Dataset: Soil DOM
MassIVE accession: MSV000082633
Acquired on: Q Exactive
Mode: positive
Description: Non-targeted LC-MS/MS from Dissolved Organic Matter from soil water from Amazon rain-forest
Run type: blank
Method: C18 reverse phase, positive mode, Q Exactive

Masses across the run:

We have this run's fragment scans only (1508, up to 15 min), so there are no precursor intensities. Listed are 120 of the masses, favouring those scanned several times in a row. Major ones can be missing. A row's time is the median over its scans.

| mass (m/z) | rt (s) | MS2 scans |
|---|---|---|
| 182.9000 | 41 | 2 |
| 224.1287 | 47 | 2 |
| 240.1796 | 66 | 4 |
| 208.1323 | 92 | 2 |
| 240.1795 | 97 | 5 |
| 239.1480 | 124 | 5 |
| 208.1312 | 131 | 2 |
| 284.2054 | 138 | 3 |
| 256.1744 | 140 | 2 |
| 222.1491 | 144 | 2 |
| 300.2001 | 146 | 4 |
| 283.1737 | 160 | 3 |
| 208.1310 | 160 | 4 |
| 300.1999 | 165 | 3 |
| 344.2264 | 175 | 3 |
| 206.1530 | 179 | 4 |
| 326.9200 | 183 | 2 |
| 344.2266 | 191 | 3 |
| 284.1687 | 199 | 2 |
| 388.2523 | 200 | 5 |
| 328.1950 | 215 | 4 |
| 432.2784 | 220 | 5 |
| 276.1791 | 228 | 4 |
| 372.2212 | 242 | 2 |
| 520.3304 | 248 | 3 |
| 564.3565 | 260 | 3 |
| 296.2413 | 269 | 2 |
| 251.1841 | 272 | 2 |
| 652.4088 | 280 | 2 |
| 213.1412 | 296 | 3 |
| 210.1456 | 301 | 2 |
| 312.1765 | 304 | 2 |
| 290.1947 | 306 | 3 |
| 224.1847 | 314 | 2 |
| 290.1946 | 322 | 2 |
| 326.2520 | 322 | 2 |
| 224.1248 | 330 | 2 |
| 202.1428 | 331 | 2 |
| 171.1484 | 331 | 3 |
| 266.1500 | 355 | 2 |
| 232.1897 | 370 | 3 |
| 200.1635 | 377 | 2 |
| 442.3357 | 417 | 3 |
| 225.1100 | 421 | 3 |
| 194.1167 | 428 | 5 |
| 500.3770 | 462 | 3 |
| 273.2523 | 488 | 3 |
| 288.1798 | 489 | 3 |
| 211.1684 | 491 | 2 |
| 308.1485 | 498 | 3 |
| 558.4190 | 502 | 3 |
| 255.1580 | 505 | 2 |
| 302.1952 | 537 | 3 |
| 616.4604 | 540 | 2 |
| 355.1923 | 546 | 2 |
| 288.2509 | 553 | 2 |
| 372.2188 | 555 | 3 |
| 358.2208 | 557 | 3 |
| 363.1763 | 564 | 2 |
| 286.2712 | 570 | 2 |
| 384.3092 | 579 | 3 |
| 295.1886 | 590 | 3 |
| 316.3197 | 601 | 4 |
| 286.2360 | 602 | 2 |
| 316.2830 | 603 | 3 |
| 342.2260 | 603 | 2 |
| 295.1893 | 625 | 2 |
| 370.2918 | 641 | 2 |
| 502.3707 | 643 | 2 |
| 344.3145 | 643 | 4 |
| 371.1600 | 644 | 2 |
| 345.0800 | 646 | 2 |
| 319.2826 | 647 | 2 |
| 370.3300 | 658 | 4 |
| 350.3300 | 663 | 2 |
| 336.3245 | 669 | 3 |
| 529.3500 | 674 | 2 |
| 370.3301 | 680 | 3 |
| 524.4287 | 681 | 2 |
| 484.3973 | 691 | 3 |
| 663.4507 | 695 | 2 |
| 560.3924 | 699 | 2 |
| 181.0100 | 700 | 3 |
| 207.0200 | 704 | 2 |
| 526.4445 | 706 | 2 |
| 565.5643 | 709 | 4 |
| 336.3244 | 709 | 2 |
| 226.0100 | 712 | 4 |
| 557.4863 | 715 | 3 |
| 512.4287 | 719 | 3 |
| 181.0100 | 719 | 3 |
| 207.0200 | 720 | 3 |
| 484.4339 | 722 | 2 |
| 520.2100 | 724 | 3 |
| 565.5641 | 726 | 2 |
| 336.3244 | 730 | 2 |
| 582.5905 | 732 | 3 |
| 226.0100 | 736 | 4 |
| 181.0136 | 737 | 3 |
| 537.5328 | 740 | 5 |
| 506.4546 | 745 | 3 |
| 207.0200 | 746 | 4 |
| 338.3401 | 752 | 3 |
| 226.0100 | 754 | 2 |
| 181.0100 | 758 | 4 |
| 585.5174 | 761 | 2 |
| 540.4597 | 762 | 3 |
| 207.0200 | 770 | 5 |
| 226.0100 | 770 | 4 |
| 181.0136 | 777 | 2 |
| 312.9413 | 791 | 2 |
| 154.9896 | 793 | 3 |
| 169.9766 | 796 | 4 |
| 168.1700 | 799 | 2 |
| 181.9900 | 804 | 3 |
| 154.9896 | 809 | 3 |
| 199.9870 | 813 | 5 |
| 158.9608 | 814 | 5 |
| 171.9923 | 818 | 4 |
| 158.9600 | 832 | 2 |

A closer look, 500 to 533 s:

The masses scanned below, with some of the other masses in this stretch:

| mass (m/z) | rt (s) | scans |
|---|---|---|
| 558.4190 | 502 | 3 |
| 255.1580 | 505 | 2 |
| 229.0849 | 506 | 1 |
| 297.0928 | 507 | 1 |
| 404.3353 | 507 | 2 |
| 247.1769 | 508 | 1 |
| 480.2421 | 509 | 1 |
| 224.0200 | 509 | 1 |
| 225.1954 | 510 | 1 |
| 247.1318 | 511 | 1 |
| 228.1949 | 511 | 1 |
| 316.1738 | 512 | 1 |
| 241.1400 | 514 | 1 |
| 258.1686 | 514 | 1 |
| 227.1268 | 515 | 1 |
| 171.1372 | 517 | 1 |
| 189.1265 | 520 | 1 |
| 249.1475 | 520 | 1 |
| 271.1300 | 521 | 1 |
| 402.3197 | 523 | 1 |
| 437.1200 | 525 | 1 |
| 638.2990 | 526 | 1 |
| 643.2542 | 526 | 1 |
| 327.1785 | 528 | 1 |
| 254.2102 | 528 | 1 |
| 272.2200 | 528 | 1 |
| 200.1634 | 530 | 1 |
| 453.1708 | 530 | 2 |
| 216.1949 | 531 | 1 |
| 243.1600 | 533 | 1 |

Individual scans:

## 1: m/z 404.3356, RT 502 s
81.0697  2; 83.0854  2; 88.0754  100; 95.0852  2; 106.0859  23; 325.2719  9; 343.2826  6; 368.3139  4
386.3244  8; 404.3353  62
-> C22H46NO5+; most likely C22H45NO5 as [M+H]+. No structure assigned.
Possible structures for C22H45NO5 [M+H]+ (probability):
CCCCCCCCC(O)C(O)CCCCCCCC(=O)N(CCO)CCO (in silico): 0.15
none of these: 0.85
Fragment ions:
m/z 404.3353 C22H46NO5+ (precursor)
m/z 386.3244 C22H44NO4+ (loss of H2O)
m/z 368.3139 C22H42NO3+ (loss of 2 H2O)
m/z 343.2826 C20H39O4+ (loss of C2H7NO)
m/z 325.2719 C20H37O3+
m/z 106.0859 C4H12NO2+
m/z 88.0754 C4H10NO+

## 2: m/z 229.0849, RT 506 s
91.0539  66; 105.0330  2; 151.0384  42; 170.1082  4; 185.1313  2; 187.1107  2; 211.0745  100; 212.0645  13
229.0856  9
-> Tentatively 5-benzyl-2-hydroxybenzoic acid, O=C(O)c1cc(Cc2ccccc2)ccc1O (C14H12O3, [M+H]+).
Possible structures for C14H12O3 [M+H]+ (probability):
5-benzyl-2-hydroxybenzoic acid, O=C(O)c1cc(Cc2ccccc2)ccc1O: 0.63
3-benzyl-2-hydroxybenzoic acid, O=C(O)c1cccc(Cc2ccccc2)c1O: 0.04
none of these: 0.33
Fragment ions:
m/z 229.0856 C14H13O3+ (precursor)
m/z 211.0745 C14H11O2+ (loss of H2O)
m/z 151.0384 C8H7O3+ (loss of C6H6)
m/z 91.0539 C7H7+

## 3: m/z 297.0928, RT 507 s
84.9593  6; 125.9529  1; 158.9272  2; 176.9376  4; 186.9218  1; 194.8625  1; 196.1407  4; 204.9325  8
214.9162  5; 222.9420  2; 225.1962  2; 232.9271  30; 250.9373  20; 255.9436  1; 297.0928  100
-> Likely inorganic or metal-containing ion.

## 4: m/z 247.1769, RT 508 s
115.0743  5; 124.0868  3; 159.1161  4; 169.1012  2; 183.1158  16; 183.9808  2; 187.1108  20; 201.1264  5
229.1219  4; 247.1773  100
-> Ion formula C13H24N2NaO+; adduct and structure open. Another ion of the same compound would help confirm this.

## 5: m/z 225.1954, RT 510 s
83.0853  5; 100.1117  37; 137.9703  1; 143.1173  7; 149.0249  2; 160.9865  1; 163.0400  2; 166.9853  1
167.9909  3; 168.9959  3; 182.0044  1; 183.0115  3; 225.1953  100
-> Tentatively Dicyclohexylurea, O=C(NC1CCCCC1)NC1CCCCC1 (C13H24N2O, [M+H]+). A better scan would help confirm this.
Possible structures for C13H24N2O [M+H]+ (probability):
Dicyclohexylurea, O=C(NC1CCCCC1)NC1CCCCC1: 0.54
none of these: 0.46
Fragment ions:
m/z 225.1953 C13H25N2O+ (precursor)
m/z 143.1173 C7H15N2O+ (loss of C6H10)
m/z 100.1117 C6H14N+
m/z 83.0853 C6H11+

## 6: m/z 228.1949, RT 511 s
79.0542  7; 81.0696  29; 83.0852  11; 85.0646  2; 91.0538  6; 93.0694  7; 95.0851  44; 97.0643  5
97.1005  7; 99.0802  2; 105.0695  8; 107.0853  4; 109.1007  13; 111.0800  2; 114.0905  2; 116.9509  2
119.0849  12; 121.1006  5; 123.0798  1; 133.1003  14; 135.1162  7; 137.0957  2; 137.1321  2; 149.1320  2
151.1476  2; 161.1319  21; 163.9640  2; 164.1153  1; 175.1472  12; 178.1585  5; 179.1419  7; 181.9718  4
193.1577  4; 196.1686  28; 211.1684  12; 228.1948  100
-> Ion formula C13H26NO2+; adduct and structure open.
Fragment ions:
m/z 228.1948 C13H26NO2+ (precursor)
m/z 211.1684 C13H23O2+ (loss of NH3)
m/z 196.1686 C12H22NO+ (loss of CH4O)
m/z 193.1577 C13H21O+ (loss of H2O + NH3)
m/z 179.1419 C12H19O+
m/z 178.1585 C12H20N+
m/z 175.1472 C13H19+ (loss of 2 H2O + NH3)
m/z 161.1319 C12H17+
m/z 137.1321 C10H17+ (loss of C3H9NO2)
m/z 135.1162 C10H15+
m/z 133.1003 C10H13+
m/z 121.1006 C9H13+
m/z 119.0849 C9H11+
m/z 111.0800 C7H11O+
m/z 109.1007 C8H13+
m/z 107.0853 C8H11+
m/z 105.0695 C8H9+
m/z 97.1005 C7H13+
m/z 97.0643 C6H9O+
m/z 95.0851 C7H11+
m/z 93.0694 C7H9+
m/z 91.0538 C7H7+
m/z 85.0646 C5H9O+
m/z 83.0852 C6H11+
m/z 81.0696 C6H9+
m/z 79.0542 C6H7+

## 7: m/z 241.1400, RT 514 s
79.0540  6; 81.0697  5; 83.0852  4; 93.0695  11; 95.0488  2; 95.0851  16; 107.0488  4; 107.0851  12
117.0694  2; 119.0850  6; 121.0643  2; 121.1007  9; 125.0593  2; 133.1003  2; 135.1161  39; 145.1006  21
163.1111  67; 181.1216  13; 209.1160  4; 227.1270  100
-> Unassigned.

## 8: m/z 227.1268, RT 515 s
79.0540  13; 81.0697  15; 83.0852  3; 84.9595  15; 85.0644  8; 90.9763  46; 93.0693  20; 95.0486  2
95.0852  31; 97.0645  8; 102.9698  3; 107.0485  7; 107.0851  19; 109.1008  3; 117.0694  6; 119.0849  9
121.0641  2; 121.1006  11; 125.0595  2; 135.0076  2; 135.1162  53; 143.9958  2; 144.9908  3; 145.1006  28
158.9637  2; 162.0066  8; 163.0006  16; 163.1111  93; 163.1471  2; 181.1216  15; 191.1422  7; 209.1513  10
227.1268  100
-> C12H19O4+; most likely C12H18O4 as [M+H]+. No structure assigned.
Fragment ions:
m/z 227.1268 C12H19O4+ (precursor)
m/z 181.1216 C11H17O2+ (loss of CH2O2)
m/z 163.1111 C11H15O+ (loss of CH2O2 + H2O)
m/z 145.1006 C11H13+
m/z 135.1162 C10H15+ (loss of C2H4O4)
m/z 121.1006 C9H13+
m/z 119.0849 C9H11+
m/z 117.0694 C9H9+
m/z 107.0851 C8H11+
m/z 107.0485 C7H7O+
m/z 97.0645 C6H9O+
m/z 95.0852 C7H11+
m/z 93.0693 C7H9+
m/z 85.0644 C5H9O+
m/z 81.0697 C6H9+
m/z 79.0540 C6H7+

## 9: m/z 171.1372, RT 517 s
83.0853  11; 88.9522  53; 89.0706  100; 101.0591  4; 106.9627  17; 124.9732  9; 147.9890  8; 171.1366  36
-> C10H19O2+; most likely C10H18O2 as [M+H]+. No structure assigned. Some main peaks are unassigned, so the spectrum may be mixed.

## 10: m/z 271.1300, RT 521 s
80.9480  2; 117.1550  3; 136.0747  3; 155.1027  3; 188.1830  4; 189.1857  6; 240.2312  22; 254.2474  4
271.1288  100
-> Ion formula C15H20NaO3+; adduct and structure open. Another ion of the same compound would help confirm this.

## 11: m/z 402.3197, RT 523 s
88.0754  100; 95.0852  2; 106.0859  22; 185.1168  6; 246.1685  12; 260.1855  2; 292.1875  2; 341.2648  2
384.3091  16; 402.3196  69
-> A weak lead: FA 18:1;O2 amide of diethanolamine, C22H43NO5, [M+H]+.
Fragment ions:
m/z 402.3196 C22H44NO5+ (precursor)
m/z 384.3091 C22H42NO4+ (loss of H2O)
m/z 246.1685 C12H24NO4+
m/z 185.1168 C10H17O3+
m/z 106.0859 C4H12NO2+
m/z 88.0754 C4H10NO+

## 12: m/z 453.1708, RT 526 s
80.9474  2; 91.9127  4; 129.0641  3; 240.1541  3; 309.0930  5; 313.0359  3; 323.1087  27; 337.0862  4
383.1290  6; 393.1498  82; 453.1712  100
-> Best ion formula, uncertain: C20H30NaO10+.
Fragment ions:
m/z 453.1712 C20H30NaO10+ (precursor)
m/z 393.1498 C18H26NaO8+ (loss of C2H4O2)
m/z 383.1290 C16H24NaO9+ (loss of C4H6O)
m/z 323.1087 C14H20NaO7+
m/z 309.0930 C13H18NaO7+

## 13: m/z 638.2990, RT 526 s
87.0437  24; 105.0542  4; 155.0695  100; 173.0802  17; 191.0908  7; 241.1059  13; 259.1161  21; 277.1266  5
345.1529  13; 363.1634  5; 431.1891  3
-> [M+NH4]+ of C28H44O15, probably CC(O)CC(=O)OC(C)CC(=O)OC(C)CC(=O)OC(C)CC(=O)OC(C)CC(=O)OC(C)CC(=O)OC(C)CC(=O)O.
Possible structures for C28H44O15 [M+NH4]+ (probability):
CC(O)CC(=O)OC(C)CC(=O)OC(C)CC(=O)OC(C)CC(=O)OC(C)CC(=O)OC(C)CC(=O)OC(C)CC(=O)O: 0.75
none of these: 0.25
Fragment ions:
m/z 363.1634 C16H27O9+
m/z 345.1529 C16H25O8+
m/z 277.1266 C12H21O7+
m/z 259.1161 C12H19O6+
m/z 241.1059 C12H17O5+
m/z 191.0908 C8H15O5+
m/z 173.0802 C8H13O4+
m/z 155.0695 C8H11O3+
m/z 105.0542 C4H9O3+
m/z 87.0437 C4H7O2+

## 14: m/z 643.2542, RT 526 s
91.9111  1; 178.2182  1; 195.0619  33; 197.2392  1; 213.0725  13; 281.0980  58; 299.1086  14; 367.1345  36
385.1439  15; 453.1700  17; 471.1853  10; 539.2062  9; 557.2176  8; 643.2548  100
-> Comes out with scan 13, and the two masses fit one molecule, C28H44O15, as [M+NH4]+ there and [M+Na]+ here. [M+Na]+ of C28H44O15, probably CC(O)CC(=O)OC(C)CC(=O)OC(C)CC(=O)OC(C)CC(=O)OC(C)CC(=O)OC(C)CC(=O)OC(C)CC(=O)O.
Possible structures for C28H44O15 [M+Na]+ (probability):
CC(O)CC(=O)OC(C)CC(=O)OC(C)CC(=O)OC(C)CC(=O)OC(C)CC(=O)OC(C)CC(=O)OC(C)CC(=O)O: 0.80
none of these: 0.20
Fragment ions:
m/z 643.2548 C28H44NaO15+ (precursor)
m/z 557.2176 C24H38NaO13+ (loss of C4H6O2)
m/z 539.2062 C24H36NaO12+
m/z 471.1853 C22H31O11+
m/z 453.1700 C20H30NaO10+
m/z 367.1345 C16H24NaO8+
m/z 299.1086 C12H20NaO7+
m/z 281.0980 C12H18NaO6+
m/z 213.0725 C8H14NaO5+
m/z 195.0619 C8H12NaO4+

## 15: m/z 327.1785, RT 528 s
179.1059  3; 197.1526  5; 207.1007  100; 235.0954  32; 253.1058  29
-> C17H27O6+; most likely C17H26O6 as [M+H]+. No structure assigned.
Fragment ions:
m/z 253.1058 C13H17O5+ (loss of C4H10O)
m/z 207.1007 C12H15O3+
m/z 197.1526 C12H21O2+

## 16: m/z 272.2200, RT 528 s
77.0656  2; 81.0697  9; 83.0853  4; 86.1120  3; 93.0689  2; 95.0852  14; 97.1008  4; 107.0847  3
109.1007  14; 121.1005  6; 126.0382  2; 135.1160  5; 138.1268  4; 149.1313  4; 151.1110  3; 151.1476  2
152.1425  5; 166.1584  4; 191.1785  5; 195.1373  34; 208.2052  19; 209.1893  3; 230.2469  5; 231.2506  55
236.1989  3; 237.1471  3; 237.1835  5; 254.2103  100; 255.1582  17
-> C15H30NO3+; most likely C15H29NO3 as [M+H]+. No structure assigned.
Fragment ions:
m/z 254.2103 C15H28NO2+ (loss of H2O)
m/z 237.1835 C15H25O2+ (loss of H2O + NH3)
m/z 208.2052 C14H26N+ (loss of CH2O2 + H2O)
m/z 195.1373 C12H19O2+
m/z 191.1785 C14H23+
m/z 152.1425 C10H18N+
m/z 149.1313 C11H17+
m/z 135.1160 C10H15+
m/z 121.1005 C9H13+
m/z 109.1007 C8H13+
m/z 97.1008 C7H13+
m/z 95.0852 C7H11+
m/z 83.0853 C6H11+
m/z 81.0697 C6H9+

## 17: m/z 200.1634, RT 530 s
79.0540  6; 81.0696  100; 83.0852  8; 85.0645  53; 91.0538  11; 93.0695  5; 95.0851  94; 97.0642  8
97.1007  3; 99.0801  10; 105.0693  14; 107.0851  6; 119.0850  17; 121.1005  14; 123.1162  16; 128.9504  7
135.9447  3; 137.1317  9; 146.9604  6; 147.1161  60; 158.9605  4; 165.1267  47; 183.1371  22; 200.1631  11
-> Ion formula C11H22NO2+; adduct and structure open.
Fragment ions:
m/z 200.1631 C11H22NO2+ (precursor)
m/z 183.1371 C11H19O2+ (loss of NH3)
m/z 165.1267 C11H17O+ (loss of H2O + NH3)
m/z 147.1161 C11H15+ (loss of 2 H2O + NH3)
m/z 137.1317 C10H17+ (loss of CH5NO2)
m/z 123.1162 C9H15+ (loss of C2H7NO2)
m/z 121.1005 C9H13+
m/z 119.0850 C9H11+
m/z 107.0851 C8H11+
m/z 105.0693 C8H9+
m/z 99.0801 C6H11O+
m/z 97.0642 C6H9O+
m/z 95.0851 C7H11+
m/z 93.0695 C7H9+
m/z 91.0538 C7H7+
m/z 85.0645 C5H9O+
m/z 83.0852 C6H11+
m/z 81.0696 C6H9+
m/z 79.0540 C6H7+

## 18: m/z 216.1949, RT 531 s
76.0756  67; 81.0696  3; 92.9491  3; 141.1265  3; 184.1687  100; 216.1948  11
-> Tentatively N-(2-methoxyethyl)nonanamide, CCCCCCCCC(=O)NCCOC (C12H25NO2, [M+H]+).
Possible structures for C12H25NO2 [M+H]+ (probability):
N-(2-methoxyethyl)nonanamide, CCCCCCCCC(=O)NCCOC: 0.54
none of these: 0.46
Fragment ions:
m/z 216.1948 C12H26NO2+ (precursor)
m/z 184.1687 C11H22NO+ (loss of CH4O)
m/z 76.0756 C3H10NO+

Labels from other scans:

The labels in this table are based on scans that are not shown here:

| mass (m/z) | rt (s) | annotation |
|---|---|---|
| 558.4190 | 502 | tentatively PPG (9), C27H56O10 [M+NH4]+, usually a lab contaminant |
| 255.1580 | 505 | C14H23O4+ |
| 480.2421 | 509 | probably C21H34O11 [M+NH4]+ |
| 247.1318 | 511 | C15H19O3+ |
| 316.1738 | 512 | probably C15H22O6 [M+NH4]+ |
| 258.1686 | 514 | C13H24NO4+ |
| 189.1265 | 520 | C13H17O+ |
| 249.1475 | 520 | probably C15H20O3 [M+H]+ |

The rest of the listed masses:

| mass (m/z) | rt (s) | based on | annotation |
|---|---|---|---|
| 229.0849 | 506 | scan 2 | tentatively 5-benzyl-2-hydroxybenzoic acid, C14H12O3 [M+H]+ |
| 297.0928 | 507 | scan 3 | probably an inorganic or metal-containing ion |
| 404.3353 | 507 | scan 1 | probably C22H45NO5 [M+H]+ |
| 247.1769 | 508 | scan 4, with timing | probably [M+Na]+ of the molecule that gives 225.1954 (tentatively Dicyclohexylurea), usually a lab contaminant |
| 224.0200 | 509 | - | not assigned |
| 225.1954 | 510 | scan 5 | tentatively Dicyclohexylurea, C13H24N2O [M+H]+, usually a lab contaminant |
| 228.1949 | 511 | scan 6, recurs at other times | C13H26NO2+ (perhaps background, or a peak's tail) |
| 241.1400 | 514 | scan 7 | not assigned |
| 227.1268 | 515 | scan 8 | probably C12H18O4 [M+H]+ |
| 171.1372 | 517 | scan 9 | probably C10H18O2 [M+H]+ (the spectrum may be mixed) |
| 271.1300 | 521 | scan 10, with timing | probably [M+Na]+ of the molecule that gives 249.1475 (C15H20O3) |
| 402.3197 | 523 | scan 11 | tentatively FA 18:1;O2 amide of diethanolamine, C22H43NO5 [M+H]+, usually a lab contaminant |
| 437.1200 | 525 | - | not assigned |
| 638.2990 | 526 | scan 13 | likely CC(O)CC(=O)OC(C)CC(=O)OC(C)CC(=O)OC(C)CC(=O)OC(C)CC(=O)OC(C)CC(=O)OC(C)CC(=O)O, C28H44O15 [M+NH4]+, usually a lab contaminant |
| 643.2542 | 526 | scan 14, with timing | probably [M+Na]+ of the molecule that gives 638.2990 (C28H44O15), usually a lab contaminant |
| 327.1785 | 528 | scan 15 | probably C17H26O6 [M+H]+ |
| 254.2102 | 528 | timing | probably [M+H-H2O]+ of the molecule that gives 272.2200 (C15H29NO3) |
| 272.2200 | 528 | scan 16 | probably C15H29NO3 [M+H]+ |
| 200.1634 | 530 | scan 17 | C11H22NO2+ |
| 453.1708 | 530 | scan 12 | tentatively C20H30NaO10+ |
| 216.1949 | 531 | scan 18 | tentatively N-(2-methoxyethyl)nonanamide, C12H25NO2 [M+H]+ |
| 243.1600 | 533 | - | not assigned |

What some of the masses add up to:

- At 510 s, 2 masses probably come from one molecule, tentatively Dicyclohexylurea (C13H24N2O), usually a lab contaminant: 225.1954 [M+H]+ and 247.1769 [M+Na]+.
- At 520 s, 2 masses probably come from one molecule, C15H20O3: 249.1475 [M+H]+ and 271.1300 [M+Na]+.
- At 526 s, 2 masses probably come from one molecule, likely CC(O)CC(=O)OC(C)CC(=O)OC(C)CC(=O)OC(C)CC(=O)OC(C)CC(=O)OC(C)CC(=O)OC(C)CC(=O)O (C28H44O15), usually a lab contaminant: 638.2990 [M+NH4]+ and 643.2542 [M+Na]+.
- At 528 s, 2 masses probably come from one molecule, C15H29NO3: 272.2200 [M+H]+ and 254.2102 [M+H-H2O]+.